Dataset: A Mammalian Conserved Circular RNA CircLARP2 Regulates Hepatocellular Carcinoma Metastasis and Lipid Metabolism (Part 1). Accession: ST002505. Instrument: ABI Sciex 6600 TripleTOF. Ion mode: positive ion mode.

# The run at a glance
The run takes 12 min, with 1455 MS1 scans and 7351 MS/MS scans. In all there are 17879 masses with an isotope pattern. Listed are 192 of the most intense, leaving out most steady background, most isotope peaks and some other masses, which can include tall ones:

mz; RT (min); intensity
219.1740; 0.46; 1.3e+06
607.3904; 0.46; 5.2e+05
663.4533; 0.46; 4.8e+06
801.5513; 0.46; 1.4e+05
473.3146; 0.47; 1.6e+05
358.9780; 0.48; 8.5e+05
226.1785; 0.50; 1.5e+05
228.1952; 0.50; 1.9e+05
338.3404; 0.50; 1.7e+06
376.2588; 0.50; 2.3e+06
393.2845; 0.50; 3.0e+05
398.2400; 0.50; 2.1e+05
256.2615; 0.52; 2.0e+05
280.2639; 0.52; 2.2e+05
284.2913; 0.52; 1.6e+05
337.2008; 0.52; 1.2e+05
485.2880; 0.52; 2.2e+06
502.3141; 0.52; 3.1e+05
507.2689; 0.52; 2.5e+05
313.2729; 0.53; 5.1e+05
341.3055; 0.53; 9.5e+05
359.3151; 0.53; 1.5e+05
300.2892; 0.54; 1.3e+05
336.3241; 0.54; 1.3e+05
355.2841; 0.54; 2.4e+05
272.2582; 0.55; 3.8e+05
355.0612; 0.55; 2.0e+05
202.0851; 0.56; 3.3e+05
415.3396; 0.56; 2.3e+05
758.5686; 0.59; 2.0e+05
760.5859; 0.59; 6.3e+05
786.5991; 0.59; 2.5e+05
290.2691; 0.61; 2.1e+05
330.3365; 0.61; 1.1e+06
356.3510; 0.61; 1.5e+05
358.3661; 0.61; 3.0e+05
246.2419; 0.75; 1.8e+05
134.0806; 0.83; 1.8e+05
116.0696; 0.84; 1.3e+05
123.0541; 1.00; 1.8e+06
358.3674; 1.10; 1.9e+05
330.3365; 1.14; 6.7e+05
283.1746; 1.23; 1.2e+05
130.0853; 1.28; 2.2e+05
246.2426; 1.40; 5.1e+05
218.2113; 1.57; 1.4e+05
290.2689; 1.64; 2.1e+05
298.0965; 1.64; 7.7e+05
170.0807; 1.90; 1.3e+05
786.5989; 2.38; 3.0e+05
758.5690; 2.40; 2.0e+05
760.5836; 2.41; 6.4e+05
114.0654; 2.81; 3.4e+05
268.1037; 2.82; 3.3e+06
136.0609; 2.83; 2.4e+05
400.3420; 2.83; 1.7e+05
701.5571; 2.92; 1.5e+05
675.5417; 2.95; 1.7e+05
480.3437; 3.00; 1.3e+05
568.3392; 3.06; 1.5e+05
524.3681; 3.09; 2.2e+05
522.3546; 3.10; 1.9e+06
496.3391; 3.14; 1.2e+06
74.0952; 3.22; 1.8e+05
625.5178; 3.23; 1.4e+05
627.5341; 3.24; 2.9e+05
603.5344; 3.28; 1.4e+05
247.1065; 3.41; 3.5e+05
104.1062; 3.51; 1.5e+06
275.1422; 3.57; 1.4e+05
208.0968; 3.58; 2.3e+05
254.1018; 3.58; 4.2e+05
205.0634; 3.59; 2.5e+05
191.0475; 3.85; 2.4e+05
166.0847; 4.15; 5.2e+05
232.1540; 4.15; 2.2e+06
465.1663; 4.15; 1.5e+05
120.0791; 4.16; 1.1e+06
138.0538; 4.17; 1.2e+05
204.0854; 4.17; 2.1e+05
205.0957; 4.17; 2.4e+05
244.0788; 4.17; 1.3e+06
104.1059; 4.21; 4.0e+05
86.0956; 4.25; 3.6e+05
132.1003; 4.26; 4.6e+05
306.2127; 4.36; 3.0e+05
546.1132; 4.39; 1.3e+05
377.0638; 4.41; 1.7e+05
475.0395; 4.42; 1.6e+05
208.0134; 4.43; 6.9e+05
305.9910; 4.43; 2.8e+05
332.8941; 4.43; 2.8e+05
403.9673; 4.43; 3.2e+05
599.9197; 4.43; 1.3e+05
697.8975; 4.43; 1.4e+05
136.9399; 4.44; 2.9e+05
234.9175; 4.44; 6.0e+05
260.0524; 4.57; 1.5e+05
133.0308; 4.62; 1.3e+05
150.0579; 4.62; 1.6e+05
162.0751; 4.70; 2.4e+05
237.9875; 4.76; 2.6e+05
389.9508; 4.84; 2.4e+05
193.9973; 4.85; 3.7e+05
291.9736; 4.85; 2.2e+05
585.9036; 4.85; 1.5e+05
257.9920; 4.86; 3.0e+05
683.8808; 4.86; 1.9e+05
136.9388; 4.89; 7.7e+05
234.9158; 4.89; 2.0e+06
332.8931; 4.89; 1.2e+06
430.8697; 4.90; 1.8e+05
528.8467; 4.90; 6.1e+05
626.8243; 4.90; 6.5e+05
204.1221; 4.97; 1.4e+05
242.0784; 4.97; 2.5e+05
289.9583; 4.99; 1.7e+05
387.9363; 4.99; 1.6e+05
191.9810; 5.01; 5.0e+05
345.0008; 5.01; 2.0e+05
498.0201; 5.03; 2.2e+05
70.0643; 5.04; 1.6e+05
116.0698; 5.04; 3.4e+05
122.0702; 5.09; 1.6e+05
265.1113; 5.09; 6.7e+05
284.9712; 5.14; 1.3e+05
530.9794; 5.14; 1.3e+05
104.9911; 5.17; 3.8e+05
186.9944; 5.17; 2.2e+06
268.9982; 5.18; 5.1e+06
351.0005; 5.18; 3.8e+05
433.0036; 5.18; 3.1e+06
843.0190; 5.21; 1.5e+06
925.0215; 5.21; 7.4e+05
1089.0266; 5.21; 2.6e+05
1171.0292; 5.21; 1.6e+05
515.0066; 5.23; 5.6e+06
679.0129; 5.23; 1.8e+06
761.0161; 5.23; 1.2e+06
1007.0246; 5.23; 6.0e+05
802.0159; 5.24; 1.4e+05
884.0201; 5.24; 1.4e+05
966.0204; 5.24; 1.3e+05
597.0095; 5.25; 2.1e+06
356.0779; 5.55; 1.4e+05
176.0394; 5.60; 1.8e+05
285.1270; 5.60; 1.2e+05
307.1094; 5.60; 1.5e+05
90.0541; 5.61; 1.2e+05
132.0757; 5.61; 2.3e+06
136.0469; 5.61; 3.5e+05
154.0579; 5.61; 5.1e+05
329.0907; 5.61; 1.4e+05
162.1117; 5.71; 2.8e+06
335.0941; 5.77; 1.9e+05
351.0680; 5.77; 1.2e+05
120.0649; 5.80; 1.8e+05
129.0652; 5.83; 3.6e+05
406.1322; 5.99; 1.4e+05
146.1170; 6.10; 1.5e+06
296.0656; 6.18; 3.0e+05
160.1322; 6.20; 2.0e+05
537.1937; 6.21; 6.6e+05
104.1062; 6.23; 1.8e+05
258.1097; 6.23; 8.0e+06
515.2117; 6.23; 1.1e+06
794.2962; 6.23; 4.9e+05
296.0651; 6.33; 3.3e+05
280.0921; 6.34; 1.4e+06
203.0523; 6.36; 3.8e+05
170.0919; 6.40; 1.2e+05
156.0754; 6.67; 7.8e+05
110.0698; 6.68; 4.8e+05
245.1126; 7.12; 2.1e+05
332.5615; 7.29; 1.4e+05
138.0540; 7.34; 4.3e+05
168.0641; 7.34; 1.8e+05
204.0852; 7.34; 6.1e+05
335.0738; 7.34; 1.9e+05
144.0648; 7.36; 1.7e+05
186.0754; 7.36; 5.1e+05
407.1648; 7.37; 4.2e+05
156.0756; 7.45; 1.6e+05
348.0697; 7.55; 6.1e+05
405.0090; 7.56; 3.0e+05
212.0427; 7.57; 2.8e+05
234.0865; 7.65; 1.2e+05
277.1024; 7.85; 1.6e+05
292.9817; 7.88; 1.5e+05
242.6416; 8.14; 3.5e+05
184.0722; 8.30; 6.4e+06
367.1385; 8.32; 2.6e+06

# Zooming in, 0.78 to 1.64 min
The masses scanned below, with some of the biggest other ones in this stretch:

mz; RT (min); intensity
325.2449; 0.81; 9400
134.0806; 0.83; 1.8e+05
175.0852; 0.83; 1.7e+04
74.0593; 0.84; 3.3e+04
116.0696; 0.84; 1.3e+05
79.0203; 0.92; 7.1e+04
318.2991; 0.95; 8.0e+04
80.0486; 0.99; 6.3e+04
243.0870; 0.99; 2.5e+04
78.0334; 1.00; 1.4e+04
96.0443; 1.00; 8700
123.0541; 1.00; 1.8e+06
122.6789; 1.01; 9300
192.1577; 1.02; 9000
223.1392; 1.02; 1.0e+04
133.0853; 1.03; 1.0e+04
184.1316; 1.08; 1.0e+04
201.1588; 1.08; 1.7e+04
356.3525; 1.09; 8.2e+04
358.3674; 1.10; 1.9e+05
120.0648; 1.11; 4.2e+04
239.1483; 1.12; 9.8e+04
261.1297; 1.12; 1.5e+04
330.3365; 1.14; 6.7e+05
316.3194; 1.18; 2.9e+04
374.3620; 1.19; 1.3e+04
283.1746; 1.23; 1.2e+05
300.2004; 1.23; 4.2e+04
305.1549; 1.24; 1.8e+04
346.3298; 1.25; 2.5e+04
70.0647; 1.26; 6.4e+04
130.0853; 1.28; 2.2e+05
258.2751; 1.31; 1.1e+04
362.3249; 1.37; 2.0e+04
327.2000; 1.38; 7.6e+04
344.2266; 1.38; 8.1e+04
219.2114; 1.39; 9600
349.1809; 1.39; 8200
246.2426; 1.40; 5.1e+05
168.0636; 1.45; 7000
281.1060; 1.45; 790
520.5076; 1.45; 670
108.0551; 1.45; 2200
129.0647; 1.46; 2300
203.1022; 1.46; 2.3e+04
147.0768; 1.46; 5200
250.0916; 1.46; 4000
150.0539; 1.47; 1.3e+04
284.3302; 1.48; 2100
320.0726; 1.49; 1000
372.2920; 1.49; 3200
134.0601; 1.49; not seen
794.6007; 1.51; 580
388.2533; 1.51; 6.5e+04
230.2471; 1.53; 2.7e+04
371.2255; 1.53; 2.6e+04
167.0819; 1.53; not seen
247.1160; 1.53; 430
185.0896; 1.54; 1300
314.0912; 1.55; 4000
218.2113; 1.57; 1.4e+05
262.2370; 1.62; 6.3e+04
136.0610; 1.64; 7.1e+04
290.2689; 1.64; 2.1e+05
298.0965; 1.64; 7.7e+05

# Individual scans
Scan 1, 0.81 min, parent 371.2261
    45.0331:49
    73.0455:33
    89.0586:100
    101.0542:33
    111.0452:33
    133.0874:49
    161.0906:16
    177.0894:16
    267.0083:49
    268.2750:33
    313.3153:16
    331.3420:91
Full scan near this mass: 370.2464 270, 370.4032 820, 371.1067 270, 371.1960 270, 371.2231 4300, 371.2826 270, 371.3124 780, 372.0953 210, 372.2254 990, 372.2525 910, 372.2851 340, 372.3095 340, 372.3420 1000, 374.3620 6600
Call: Tentative composition C16H35O9+. This ion alone may not settle the call.

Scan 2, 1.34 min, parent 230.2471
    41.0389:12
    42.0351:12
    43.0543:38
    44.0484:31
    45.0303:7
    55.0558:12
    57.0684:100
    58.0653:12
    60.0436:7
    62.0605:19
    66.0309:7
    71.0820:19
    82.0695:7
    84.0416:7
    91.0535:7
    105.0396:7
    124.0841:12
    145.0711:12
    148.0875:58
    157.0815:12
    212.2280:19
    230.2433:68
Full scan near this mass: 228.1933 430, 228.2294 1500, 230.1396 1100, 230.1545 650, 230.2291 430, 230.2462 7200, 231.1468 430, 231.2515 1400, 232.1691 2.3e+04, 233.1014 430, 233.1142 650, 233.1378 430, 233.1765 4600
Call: Low-mass fragments fit 62.0605 C2H8NO+, 60.0436 C2H6NO+, 58.0653 C3H8N+, 57.0684 C4H9+, 44.0484 C2H6N+, 43.0543 C3H7+.

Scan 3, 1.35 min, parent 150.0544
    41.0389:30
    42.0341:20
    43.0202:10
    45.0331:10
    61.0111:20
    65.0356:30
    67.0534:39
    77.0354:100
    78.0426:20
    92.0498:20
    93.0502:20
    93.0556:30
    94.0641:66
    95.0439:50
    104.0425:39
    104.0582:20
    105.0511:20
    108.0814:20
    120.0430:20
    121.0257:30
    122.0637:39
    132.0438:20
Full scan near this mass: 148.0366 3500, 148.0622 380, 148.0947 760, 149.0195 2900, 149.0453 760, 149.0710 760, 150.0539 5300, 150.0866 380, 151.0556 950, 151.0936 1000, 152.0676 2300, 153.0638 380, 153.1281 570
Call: Ion formula C8H8NO2+; adduct and structure open. Some main peaks are unassigned, so the spectrum may be mixed.

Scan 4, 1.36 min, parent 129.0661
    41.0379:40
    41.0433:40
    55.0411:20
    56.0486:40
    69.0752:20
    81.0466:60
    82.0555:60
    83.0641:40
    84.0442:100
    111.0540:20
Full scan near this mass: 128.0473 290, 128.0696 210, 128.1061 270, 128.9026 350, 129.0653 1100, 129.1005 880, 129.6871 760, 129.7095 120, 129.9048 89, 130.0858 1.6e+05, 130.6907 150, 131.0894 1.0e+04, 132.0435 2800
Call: Ion formula C5H9N2O2+; adduct and structure open. The spectrum may be mixed.

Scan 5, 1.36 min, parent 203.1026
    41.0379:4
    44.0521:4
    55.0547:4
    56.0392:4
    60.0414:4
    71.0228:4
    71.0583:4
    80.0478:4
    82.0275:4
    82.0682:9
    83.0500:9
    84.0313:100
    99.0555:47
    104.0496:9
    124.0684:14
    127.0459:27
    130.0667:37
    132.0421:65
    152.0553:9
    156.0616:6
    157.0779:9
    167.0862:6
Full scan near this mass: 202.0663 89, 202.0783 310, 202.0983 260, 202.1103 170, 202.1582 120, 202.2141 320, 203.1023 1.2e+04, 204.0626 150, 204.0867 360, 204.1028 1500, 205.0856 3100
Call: Low-mass fragments fit 99.0555 C4H7N2O+, 83.0500 C5H7O+.

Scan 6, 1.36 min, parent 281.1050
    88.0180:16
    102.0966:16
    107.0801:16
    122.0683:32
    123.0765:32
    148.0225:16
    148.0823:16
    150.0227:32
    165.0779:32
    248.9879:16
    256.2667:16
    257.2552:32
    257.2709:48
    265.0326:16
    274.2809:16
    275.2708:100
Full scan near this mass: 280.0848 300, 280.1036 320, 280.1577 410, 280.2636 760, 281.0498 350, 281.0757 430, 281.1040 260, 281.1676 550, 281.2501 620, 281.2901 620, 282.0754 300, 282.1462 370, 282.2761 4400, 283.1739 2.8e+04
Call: Tentative composition C12H17N4O2S+. This scan alone may not settle the call. Some main peaks are unassigned, so the spectrum may be mixed. The spectrum may be mixed.

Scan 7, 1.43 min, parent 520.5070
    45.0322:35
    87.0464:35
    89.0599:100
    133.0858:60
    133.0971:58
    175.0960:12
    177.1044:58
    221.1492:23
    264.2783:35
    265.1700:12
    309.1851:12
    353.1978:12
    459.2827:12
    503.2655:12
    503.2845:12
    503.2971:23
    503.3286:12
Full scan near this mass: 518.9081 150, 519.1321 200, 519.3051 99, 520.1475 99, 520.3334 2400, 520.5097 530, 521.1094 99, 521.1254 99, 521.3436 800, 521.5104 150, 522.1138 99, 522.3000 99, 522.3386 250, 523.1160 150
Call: Low-mass fragments fit 89.0599 C4H9O2+, 45.0322 C2H5O+. Commonly read as 89.0599 (polyethylene glycol unit), though other structures fit. The spectrum may be mixed.

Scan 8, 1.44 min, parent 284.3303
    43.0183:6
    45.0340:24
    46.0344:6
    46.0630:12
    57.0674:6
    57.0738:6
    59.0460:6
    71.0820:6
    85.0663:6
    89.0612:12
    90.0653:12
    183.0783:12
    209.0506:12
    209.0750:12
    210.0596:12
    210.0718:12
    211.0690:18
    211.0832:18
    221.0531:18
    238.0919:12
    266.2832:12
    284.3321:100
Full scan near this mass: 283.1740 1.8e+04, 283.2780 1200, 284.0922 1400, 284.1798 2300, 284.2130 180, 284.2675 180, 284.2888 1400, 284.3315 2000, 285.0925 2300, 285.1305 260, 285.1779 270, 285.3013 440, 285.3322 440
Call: Low-mass fragments fit 45.0340 C2H5O+, 43.0183 C2H3O+. The spectrum may be mixed.

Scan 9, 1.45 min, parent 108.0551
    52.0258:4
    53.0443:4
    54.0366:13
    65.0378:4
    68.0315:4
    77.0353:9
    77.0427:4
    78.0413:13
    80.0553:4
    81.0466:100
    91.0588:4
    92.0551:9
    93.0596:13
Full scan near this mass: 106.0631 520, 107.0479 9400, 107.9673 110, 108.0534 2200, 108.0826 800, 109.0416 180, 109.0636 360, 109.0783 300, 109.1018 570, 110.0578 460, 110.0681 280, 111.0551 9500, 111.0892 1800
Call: Tentative composition C5H6N3+. This ion alone may not settle the call. Some main peaks are unassigned, so the spectrum may be mixed.

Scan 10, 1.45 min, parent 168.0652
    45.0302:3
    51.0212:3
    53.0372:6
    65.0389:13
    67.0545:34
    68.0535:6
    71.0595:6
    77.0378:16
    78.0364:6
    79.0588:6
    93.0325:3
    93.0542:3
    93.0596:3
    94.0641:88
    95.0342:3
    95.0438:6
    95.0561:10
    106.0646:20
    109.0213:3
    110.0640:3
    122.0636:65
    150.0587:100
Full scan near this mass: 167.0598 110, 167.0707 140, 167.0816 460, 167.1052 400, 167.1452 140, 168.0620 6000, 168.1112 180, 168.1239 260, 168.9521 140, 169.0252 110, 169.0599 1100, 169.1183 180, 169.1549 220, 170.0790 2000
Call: Neutral formula C8H9NO3 ([M+H]+); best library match Pyridoxal, SMILES Cc1ncc(CO)c(C=O)c1O. Isomers are not excluded.
Peak assignments:
  m/z 53.0372 C4H5+
  m/z 65.0389 C5H5+
  m/z 67.0545 C5H7+
  m/z 77.0378 C6H5+ loss of C2H5NO3
  m/z 94.0641 C6H8N+ loss of C2H2O3
  m/z 106.0646 C7H8N+ loss of CH2O3

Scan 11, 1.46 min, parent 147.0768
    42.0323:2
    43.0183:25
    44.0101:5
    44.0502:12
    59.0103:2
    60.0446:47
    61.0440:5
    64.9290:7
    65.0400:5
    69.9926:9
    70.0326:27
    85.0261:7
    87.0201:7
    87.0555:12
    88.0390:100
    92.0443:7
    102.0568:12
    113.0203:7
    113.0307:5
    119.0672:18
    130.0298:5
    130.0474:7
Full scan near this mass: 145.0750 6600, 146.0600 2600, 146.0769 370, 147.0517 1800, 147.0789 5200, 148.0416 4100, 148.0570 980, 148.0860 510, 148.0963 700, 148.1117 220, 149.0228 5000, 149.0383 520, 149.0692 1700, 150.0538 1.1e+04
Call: C5H11N2O3+; most likely C5H10N2O3 as [M+H]+. No structure assigned. (p = 0.98).
Peak assignments:
  m/z 43.0183 C2H3O+
  m/z 44.0502 C2H6N+
  m/z 60.0446 C2H6NO+ loss of C3H5NO2
  m/z 69.9926 C2NO2+
  m/z 87.0201 C2H3N2O2+ loss of C3H8O
  m/z 87.0555 C3H7N2O+ loss of C2H4O2
  m/z 88.0390 C3H6NO2+ loss of C2H5NO

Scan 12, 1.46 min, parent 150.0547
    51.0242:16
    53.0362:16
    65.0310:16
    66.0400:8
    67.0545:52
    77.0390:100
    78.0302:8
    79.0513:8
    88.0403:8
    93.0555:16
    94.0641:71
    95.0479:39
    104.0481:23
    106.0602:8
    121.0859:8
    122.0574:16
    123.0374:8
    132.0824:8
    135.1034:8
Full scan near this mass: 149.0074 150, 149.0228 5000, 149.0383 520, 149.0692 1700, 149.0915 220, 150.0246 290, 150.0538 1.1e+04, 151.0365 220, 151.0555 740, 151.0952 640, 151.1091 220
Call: [M+H-H2O]+ of C8H9NO3; a weak lead is Pyridoxal, Cc1ncc(CO)c(C=O)c1O or something close to it. (p = 0.67). Class: Pyridines and derivatives.
Peak assignments:
  m/z 51.0242 C4H3+ loss of C4H5NO2
  m/z 67.0545 C5H7+ loss of C3HNO2
  m/z 77.0390 C6H5+ loss of C2H3NO2
  m/z 94.0641 C6H8N+ loss of C2O2
  m/z 95.0479 C6H7O+ loss of C2HNO
  m/z 104.0481 C7H6N+ loss of CH2O2
Chance of each structure for C8H9NO3 [M+H-H2O]+:
  Pyridoxal, Cc1ncc(CO)c(C=O)c1O, p=0.42
  none of these, p=0.58

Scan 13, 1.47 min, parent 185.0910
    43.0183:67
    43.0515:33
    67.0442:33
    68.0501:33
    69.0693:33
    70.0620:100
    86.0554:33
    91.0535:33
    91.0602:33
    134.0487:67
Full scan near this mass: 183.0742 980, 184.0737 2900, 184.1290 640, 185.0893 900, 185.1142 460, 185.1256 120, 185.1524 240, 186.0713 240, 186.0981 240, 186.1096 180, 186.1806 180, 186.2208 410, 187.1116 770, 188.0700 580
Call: Ion formula C8H13N2O3+; adduct and structure open. This ion alone may not settle the call.

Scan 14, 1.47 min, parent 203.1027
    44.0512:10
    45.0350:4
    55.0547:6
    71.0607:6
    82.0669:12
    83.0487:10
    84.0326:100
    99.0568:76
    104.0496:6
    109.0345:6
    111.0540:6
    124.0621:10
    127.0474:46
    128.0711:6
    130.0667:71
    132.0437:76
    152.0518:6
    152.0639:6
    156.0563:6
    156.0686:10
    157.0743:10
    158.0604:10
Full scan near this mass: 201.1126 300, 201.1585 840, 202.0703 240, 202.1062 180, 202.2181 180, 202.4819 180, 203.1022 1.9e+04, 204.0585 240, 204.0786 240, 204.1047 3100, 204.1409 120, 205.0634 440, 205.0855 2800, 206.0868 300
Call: Tentative composition C8H15N2O4+. The call may need more than this one scan. Some main peaks are unassigned, so the spectrum may be mixed.

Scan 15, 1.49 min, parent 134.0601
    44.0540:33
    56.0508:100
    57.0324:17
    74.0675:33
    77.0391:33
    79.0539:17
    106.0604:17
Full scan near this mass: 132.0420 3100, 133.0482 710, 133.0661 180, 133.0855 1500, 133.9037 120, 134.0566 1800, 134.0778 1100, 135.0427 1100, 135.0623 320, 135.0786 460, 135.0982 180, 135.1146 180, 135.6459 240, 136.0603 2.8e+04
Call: Ion formula C8H8NO+; adduct and structure open. This scan alone may not settle the call.

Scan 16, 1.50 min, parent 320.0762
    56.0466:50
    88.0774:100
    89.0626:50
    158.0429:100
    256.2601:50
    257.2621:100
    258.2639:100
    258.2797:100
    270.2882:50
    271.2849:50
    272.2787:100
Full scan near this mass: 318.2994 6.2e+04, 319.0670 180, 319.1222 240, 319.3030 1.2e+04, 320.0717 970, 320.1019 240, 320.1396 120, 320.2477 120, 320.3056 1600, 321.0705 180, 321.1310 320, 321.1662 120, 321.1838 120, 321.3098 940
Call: Ion formula C11H15N5NaO3S+; adduct and structure open. This ion alone may not settle the call. Some main peaks are unassigned, so the spectrum may be mixed.

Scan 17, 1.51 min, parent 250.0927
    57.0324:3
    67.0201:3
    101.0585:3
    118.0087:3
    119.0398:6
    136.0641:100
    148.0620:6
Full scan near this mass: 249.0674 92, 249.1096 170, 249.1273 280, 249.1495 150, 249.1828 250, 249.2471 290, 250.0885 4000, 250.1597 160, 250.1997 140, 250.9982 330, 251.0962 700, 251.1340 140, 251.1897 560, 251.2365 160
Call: C10H12N5O3+; most likely C10H11N5O3 as [M+H]+. No structure assigned. This scan alone may not settle the call. (p = 0.79).
Peak assignments:
  m/z 148.0620 C6H6N5+
Chance of each structure for C10H11N5O3 [M+H]+:
  Nc1ncnc2c1ncn2C1OC(CO)C=C1O, p=0.09
  Nc1ncnc2c1ncn2C1C=C(O)C(CO)O1 (in silico), p=0.05
  Nc1ncnc2c1ncn2C1OC(CO)C2OC21, p=0.03
  none of these, p=0.83

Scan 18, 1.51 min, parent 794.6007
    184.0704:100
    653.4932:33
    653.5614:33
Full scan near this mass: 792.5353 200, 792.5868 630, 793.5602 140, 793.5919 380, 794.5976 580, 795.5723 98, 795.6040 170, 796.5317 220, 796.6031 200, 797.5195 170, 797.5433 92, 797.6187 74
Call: Tentative composition C46H85NO7P+.

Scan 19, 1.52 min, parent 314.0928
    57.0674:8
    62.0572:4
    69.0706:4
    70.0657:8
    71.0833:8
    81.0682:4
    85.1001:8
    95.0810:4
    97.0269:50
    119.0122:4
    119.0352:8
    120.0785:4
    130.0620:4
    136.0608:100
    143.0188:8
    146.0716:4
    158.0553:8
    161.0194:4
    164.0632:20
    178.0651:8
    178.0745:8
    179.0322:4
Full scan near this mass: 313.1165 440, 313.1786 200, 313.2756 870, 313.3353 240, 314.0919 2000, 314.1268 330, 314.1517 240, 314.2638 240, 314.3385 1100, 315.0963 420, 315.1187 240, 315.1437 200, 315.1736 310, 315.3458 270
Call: [M+H]+ of C11H15N5O4S; a weak lead is 5'-Deoxy-5'-(methylsulfinyl)adenosine, C[S+]([O-])CC1OC(n2cnc3c(N)ncnc32)C(O)C1O or something close to it. This scan alone may not settle the call. (p = 0.65) The spectrum may be mixed.
Peak assignments:
  m/z 69.0706 C5H9+
  m/z 70.0657 C4H8N+
  m/z 81.0682 C6H9+
  m/z 85.1001 C6H13+
  m/z 119.0352 C5H3N4+
  m/z 146.0716 C8H8N3+
  m/z 158.0553 C5H8N3O3+
  m/z 178.0651 C5H12N3O2S+

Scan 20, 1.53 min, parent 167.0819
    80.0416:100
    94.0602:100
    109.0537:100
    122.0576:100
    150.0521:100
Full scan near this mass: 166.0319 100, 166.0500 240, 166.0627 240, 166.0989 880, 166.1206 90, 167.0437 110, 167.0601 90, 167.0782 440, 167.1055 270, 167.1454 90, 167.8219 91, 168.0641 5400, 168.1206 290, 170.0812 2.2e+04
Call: Tentative composition C8H11N2O2+. This scan alone may not settle the call. Some main peaks are unassigned, so the spectrum may be mixed.

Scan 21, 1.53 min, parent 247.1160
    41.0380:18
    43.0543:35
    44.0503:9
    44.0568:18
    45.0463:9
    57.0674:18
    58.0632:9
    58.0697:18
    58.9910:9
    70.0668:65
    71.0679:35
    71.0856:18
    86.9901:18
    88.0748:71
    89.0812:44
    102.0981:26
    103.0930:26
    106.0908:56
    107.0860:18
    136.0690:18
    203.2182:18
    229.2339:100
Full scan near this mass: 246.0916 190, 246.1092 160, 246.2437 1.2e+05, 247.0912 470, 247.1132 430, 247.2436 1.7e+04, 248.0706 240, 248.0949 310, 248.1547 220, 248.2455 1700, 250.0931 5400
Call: Low-mass fragments fit 107.0860 C8H11+, 88.0748 C4H10NO+, 71.0856 C5H11+, 44.0503 C2H6N+, 43.0543 C3H7+, 41.0380 C3H5+. The spectrum may be mixed.

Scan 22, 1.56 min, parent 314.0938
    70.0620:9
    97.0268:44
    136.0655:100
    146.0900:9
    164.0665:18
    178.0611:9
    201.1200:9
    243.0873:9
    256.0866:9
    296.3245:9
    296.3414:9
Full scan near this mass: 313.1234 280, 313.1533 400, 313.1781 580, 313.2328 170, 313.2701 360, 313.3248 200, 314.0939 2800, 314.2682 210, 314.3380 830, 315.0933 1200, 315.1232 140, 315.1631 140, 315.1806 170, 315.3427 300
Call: [M+H]+ of C11H15N5O4S; a weak lead is 5'-Deoxy-5'-(methylsulfinyl)adenosine, C[S+]([O-])CC1OC(n2cnc3c(N)ncnc32)C(O)C1O or something close to it. This scan alone may not settle the call. (p = 0.61).
Peak assignments:
  m/z 164.0665 C4H10N3O4+
  m/z 178.0611 C8H8N3O2+
  m/z 256.0866 C9H14N5O2S+ loss of C2H2O2

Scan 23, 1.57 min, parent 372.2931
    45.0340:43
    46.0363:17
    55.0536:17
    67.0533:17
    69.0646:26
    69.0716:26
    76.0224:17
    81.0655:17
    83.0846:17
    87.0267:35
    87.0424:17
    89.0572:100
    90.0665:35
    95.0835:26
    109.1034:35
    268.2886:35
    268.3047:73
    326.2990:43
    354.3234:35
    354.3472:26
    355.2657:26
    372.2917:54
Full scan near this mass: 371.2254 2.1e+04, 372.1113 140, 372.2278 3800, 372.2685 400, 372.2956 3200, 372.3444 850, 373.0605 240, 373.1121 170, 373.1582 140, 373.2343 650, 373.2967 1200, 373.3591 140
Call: Tentative composition C21H42NO2S+. The call may need more than this one scan. The spectrum may be mixed.

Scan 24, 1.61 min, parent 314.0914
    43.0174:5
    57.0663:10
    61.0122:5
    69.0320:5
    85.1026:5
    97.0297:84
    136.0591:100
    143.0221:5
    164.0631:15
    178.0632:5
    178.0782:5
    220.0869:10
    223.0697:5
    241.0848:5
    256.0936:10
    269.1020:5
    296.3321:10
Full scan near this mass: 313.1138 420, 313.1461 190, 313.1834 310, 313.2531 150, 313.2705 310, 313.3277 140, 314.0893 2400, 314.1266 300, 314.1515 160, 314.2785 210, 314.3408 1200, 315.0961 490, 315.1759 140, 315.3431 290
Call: [M+H]+ of C11H15N5O4S; best candidate, uncertain: 5'-Deoxy-5'-(methylsulfinyl)adenosine, C[S+]([O-])CC1OC(n2cnc3c(N)ncnc32)C(O)C1O. (p = 0.67). Class: 5'-deoxyribonucleosides.
Peak assignments:
  m/z 43.0174 C2H3O+
  m/z 97.0297 C5H5O2+
  m/z 136.0591 C4H10NO4+
  m/z 178.0632 C5H12N3O2S+
  m/z 223.0697 C10H11N2O4+ loss of CH5N3S
Chance of each structure for C11H15N5O4S [M+H]+:
  5'-Deoxy-5'-(methylsulfinyl)adenosine, C[S+]([O-])CC1OC(n2cnc3c(N)ncnc32)C(O)C1O, p=0.67
  none of these, p=0.33

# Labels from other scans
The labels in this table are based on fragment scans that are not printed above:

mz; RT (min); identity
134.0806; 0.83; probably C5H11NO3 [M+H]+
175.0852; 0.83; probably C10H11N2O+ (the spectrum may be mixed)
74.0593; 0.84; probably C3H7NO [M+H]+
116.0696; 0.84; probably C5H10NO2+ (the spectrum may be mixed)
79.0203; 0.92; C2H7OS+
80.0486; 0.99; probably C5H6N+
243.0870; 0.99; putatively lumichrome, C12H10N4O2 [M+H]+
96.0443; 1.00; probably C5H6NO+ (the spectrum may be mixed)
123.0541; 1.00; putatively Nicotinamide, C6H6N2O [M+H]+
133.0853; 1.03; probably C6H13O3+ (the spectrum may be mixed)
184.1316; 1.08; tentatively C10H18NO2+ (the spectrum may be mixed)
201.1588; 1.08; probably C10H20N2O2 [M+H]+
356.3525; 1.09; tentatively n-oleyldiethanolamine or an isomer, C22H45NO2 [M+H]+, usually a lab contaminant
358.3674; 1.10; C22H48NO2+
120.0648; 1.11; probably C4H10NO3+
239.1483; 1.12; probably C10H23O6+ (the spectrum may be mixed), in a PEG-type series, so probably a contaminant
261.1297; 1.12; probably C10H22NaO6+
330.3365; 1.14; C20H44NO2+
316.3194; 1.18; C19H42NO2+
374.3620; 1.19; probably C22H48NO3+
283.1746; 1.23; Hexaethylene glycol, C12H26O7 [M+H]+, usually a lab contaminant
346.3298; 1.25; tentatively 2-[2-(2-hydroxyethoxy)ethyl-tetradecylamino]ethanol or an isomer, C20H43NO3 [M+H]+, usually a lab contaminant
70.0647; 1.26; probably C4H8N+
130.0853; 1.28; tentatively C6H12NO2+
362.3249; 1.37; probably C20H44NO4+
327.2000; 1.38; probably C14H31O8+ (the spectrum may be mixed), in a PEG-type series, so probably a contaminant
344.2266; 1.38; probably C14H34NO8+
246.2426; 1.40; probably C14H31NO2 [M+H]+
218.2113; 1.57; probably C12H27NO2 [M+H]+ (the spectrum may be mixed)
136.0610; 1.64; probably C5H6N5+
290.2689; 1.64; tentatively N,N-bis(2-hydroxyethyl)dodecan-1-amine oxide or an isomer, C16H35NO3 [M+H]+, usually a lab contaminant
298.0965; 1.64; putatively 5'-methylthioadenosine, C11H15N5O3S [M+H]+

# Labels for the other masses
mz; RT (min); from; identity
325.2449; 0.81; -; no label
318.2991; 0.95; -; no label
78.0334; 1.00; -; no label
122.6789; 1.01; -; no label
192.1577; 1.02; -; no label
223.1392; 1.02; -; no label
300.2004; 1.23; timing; probably [M+NH4]+ of the molecule that gives 283.1746 (Hexaethylene glycol), usually a lab contaminant
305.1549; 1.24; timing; probably [M+Na]+ of the molecule that gives 283.1746 (Hexaethylene glycol), usually a lab contaminant
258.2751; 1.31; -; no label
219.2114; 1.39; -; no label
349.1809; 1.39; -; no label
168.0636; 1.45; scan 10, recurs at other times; putatively Pyridoxal, C8H9NO3 [M+H]+ (perhaps background, or a peak's tail)
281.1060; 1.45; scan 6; tentatively C12H17N4O2S+ (the spectrum may be mixed)
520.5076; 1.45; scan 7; no label
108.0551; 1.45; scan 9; tentatively C5H6N3+ (the spectrum may be mixed)
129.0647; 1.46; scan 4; probably C5H9N2O2+ (the spectrum may be mixed)
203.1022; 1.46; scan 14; tentatively C8H15N2O4+ (the spectrum may be mixed)
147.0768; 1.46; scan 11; probably C5H10N2O3 [M+H]+
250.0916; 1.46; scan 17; probably C10H11N5O3 [M+H]+
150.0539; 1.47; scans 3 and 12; tentatively Pyridoxal or an isomer, C8H9NO3 [M+H-H2O]+
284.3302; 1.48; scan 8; no label
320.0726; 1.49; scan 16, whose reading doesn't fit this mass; no label
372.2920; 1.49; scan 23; tentatively C21H42NO2S+ (the spectrum may be mixed)
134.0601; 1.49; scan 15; probably C8H8NO+ (not in the survey scan, so doubtful)
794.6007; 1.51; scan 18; tentatively C46H85NO7P+
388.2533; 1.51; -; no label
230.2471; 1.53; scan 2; no label
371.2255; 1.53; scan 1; tentatively C16H35O9+, in a PEG-type series, so probably a contaminant
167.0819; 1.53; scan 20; tentatively C8H11N2O2+ (the spectrum may be mixed) (not in the survey scan, so doubtful)
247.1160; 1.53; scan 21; no label
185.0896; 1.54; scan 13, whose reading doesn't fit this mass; no label
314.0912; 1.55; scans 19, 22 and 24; tentatively 5'-Deoxy-5'-(methylsulfinyl)adenosine or an isomer, C11H15N5O4S [M+H]+ (the spectrum may be mixed)
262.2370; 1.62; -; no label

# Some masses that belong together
- At 1.23 min, 3 masses probably come from one molecule, Hexaethylene glycol (C12H26O7), usually a lab contaminant: 283.1746 [M+H]+, 305.1549 [M+Na]+ and 300.2004 [M+NH4]+.